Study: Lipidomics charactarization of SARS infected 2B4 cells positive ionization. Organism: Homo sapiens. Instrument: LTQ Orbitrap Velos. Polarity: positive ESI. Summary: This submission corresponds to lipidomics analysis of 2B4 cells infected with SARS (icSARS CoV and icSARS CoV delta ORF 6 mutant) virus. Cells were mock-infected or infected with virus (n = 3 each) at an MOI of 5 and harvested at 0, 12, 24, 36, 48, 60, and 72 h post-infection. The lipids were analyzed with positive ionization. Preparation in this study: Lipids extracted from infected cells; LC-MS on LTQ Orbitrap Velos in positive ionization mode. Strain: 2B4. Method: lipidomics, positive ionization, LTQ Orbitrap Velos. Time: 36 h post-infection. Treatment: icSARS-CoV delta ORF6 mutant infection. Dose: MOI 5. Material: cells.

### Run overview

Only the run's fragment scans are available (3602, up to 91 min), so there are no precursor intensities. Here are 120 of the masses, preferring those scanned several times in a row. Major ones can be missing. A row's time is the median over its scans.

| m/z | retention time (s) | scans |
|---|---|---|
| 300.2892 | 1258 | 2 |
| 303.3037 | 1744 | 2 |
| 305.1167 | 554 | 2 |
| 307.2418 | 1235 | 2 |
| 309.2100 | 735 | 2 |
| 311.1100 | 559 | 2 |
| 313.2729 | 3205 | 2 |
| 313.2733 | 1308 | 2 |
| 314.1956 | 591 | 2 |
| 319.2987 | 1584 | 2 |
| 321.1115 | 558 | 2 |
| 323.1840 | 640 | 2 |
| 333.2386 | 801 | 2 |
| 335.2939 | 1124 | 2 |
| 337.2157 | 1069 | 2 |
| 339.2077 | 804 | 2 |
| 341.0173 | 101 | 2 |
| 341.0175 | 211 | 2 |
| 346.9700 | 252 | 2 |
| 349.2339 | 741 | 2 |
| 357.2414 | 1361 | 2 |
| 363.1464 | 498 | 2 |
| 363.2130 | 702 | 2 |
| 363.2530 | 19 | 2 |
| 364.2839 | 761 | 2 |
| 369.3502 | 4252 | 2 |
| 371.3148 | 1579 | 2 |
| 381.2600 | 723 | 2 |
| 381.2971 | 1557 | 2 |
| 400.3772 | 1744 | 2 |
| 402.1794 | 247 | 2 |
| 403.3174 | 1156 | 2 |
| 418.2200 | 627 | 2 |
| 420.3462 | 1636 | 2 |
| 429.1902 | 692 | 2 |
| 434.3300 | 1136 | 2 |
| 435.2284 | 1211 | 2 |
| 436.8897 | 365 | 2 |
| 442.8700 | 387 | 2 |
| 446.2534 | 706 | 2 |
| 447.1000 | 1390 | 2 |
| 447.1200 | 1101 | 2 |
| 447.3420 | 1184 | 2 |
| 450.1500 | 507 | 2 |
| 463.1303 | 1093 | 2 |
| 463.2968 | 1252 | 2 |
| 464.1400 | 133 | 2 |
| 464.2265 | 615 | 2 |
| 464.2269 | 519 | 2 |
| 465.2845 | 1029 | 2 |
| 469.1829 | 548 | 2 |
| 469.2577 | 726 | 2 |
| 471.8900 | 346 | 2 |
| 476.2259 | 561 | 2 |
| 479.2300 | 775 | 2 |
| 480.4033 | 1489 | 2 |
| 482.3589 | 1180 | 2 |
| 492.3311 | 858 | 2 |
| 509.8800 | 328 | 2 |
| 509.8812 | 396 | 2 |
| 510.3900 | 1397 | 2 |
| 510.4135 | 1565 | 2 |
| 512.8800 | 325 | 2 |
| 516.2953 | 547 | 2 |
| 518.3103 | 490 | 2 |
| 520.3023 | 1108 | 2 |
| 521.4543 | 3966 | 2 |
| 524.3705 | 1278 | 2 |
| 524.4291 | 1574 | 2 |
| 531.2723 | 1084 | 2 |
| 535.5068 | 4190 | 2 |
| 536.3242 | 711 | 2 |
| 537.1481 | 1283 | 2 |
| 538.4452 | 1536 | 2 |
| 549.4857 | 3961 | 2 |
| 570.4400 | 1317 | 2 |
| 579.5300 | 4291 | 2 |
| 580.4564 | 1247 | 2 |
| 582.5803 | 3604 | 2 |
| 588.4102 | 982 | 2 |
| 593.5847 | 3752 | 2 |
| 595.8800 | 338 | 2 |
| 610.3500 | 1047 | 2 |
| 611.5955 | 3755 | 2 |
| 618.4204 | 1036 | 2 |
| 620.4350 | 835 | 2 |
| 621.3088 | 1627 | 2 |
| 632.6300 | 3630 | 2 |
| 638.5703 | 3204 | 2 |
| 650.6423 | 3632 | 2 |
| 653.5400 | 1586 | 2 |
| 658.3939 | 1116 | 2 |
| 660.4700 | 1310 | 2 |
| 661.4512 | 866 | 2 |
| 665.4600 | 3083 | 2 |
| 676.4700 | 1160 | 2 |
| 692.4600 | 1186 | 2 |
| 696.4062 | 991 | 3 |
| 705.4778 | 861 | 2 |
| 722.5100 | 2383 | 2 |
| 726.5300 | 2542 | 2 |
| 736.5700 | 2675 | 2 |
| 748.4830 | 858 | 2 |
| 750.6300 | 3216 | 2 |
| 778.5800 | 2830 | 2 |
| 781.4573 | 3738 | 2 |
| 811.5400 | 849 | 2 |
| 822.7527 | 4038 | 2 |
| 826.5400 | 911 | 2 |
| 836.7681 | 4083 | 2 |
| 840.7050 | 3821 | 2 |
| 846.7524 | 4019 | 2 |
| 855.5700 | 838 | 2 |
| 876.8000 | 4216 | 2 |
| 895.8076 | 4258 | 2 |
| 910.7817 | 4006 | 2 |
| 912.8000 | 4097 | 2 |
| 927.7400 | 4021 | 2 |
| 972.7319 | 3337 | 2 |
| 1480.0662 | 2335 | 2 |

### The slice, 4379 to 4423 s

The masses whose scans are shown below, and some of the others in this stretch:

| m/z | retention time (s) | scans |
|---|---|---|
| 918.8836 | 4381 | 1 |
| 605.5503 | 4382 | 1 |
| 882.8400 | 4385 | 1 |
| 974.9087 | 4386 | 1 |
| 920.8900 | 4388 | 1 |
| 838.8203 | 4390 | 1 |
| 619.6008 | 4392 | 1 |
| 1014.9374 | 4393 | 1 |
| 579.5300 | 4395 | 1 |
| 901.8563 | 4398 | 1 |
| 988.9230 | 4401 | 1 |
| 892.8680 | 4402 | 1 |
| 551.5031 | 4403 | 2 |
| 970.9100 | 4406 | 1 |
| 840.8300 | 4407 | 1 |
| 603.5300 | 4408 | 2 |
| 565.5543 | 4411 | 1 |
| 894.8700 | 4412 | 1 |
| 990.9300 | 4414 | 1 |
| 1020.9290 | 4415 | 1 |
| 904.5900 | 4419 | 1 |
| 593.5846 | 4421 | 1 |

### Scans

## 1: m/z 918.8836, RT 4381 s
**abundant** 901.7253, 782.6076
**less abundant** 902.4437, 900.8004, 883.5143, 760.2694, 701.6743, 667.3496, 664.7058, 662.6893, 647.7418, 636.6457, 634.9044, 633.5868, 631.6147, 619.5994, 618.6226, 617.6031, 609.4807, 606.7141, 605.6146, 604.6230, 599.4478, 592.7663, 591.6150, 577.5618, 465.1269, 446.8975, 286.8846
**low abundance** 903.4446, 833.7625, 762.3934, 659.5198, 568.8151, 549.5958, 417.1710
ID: Best ion formula, uncertain: C59H116NO5+.

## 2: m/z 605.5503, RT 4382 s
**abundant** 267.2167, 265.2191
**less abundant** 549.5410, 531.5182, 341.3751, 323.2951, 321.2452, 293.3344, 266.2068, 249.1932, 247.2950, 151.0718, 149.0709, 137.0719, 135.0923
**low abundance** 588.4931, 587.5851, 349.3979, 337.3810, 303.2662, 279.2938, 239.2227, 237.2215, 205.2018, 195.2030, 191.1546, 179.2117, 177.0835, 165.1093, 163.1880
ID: Best ion formula, uncertain: C39H73O4+. This scan alone may not settle the call.

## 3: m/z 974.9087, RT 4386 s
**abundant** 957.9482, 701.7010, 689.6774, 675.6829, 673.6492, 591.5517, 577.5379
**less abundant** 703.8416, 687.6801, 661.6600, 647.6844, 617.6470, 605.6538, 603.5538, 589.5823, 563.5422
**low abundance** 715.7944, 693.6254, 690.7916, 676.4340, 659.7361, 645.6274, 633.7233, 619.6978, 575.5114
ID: Best ion formula, uncertain: C62H120NO6+.

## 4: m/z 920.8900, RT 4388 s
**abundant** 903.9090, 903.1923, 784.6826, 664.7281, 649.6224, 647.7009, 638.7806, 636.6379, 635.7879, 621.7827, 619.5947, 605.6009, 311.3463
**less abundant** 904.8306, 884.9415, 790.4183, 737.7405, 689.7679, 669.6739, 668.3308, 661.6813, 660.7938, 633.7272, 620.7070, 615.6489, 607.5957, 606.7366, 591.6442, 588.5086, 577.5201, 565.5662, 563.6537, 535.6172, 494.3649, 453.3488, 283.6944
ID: Best ion formula, uncertain: C59H116NO5+. The selected precursor is its M+2 isotope peak.

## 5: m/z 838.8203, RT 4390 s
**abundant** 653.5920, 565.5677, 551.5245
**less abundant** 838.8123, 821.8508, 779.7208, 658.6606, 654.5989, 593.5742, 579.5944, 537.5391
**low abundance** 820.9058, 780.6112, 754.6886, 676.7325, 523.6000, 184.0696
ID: Best ion formula, uncertain: C53H108NO5+.

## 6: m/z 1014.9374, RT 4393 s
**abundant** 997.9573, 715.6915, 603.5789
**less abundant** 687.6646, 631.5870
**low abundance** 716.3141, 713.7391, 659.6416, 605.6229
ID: Best ion formula, uncertain: C65H124NO6+.
Assigned peaks:
  631.5870: C38H79O6+
  687.6646: C46H87O3+
  715.6915: C48H91O3+

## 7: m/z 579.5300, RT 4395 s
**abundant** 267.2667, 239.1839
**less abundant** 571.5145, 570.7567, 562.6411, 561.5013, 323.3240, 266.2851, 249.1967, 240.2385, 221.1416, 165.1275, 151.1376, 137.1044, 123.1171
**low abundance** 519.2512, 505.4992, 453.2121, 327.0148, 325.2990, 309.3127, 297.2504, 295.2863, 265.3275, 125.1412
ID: Best ion formula, uncertain: C37H71O4+. This scan alone may not settle the call.

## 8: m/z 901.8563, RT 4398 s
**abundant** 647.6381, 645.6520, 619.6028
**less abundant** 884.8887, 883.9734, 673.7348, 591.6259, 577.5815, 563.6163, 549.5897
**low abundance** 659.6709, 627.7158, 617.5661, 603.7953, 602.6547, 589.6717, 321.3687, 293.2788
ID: Best ion formula, uncertain: C59H113O5+.
Assigned peaks:
  619.6028: C41H79O3+
  645.6520: C44H85O2+

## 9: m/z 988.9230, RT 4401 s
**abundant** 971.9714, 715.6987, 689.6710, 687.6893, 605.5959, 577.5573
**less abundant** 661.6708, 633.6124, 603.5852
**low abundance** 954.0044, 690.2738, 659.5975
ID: Best ion formula, uncertain: C63H122NO6+. Estimated probability 0.79.
Assigned peaks:
  577.5573: C38H73O3+
  715.6987: C48H91O3+

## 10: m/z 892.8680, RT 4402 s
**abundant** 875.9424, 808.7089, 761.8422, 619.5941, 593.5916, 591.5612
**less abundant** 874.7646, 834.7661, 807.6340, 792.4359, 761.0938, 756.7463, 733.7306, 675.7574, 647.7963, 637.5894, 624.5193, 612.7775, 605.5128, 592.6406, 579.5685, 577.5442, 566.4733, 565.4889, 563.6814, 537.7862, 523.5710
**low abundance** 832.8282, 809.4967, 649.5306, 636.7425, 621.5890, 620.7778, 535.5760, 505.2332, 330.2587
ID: Best ion formula, uncertain: C57H114NO5+.

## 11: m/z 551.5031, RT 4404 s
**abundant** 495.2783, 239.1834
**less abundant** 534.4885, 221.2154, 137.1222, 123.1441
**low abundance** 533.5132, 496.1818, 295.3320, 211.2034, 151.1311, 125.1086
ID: Ion formula C35H67O4+; adduct and structure open. This scan alone may not settle the call.

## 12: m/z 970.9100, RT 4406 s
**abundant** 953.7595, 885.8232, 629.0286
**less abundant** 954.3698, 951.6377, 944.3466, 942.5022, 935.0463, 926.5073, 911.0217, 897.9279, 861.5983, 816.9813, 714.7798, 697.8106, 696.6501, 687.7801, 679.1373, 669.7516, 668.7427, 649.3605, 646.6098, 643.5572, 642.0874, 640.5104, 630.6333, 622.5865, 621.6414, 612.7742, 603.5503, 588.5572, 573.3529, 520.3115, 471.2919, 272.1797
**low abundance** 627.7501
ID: Best ion formula, uncertain: C63H120NO5+. This scan alone may not settle the call.

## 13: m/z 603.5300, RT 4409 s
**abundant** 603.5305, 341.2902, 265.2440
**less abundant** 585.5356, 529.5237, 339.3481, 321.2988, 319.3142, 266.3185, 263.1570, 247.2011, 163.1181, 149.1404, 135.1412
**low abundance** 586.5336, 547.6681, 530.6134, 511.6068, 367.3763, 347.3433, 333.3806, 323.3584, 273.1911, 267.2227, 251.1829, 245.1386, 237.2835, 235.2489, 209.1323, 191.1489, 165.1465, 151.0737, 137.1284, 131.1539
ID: Ion formula C39H71O4+; adduct and structure open. This scan alone may not settle the call. Some main peaks are unassigned, so the spectrum may be mixed.

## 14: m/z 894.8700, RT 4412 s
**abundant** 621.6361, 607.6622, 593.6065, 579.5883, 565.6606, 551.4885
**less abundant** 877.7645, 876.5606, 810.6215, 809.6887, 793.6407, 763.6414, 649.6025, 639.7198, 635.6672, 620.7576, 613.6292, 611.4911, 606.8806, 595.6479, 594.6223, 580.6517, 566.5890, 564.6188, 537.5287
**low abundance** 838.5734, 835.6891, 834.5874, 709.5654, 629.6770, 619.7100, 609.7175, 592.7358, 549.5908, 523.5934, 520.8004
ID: Best ion formula, uncertain: C57H114NO5+. The selected precursor is its M+2 isotope peak.

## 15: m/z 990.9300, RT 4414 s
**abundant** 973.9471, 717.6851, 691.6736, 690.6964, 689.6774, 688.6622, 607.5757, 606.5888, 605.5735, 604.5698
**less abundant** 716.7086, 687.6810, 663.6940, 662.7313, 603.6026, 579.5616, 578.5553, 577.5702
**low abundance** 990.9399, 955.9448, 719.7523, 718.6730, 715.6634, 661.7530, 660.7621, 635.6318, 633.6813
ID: Best ion formula, uncertain: C63H122NO6+. The selected precursor is its M+2 isotope peak.

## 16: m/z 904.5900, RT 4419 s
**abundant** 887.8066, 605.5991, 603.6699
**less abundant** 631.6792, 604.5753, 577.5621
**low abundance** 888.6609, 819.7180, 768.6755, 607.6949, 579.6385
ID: A weak lead: PI 38:4, C47H83O13P, [M+NH4]+. Estimated probability 0.52.
Assigned peaks:
  604.5753: C36H79NO3P+
  605.5991: C44H77+

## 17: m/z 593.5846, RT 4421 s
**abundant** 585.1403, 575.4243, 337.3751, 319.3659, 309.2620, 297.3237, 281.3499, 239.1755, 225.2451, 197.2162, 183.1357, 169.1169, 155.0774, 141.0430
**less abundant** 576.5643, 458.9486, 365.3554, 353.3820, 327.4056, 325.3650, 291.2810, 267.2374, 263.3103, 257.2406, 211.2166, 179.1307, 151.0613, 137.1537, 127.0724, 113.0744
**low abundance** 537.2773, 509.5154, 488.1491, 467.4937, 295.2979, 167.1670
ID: Best ion formula, uncertain: C39H77O3+. This scan alone may not settle the call. Some main peaks are unassigned, so the spectrum may be mixed.

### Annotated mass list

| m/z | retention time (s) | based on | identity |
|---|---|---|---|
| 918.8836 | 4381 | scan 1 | tentatively C59H116NO5+ |
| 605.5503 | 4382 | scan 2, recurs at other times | tentatively C39H73O4+ (perhaps background, or a peak's tail) |
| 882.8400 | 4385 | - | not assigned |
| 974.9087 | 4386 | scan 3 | tentatively C62H120NO6+ |
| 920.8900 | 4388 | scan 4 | perhaps an isotope peak of C59H116NO5+ |
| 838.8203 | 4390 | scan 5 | tentatively C53H108NO5+ |
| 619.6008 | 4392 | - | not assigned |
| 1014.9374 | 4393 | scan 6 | tentatively C65H124NO6+ |
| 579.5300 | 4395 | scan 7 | tentatively C37H71O4+ |
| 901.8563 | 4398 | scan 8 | tentatively C59H113O5+ |
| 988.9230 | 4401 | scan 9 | tentatively C63H122NO6+ |
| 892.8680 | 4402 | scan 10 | tentatively C57H114NO5+ |
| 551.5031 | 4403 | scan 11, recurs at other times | probably C35H67O4+ (perhaps background, or a peak's tail) |
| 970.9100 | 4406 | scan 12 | tentatively C63H120NO5+ |
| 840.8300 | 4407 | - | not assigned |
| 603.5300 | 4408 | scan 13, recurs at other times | probably C39H71O4+ (the spectrum may be mixed) (perhaps background, or a peak's tail) |
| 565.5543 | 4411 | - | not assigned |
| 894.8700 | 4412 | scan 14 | perhaps an isotope peak of C57H114NO5+ |
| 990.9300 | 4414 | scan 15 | perhaps an isotope peak of C63H122NO6+ |
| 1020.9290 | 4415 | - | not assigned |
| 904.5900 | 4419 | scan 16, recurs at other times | tentatively PI 38:4, C47H83O13P [M+NH4]+ (perhaps background, or a peak's tail) |
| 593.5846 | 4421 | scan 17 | tentatively C39H77O3+ (the spectrum may be mixed) |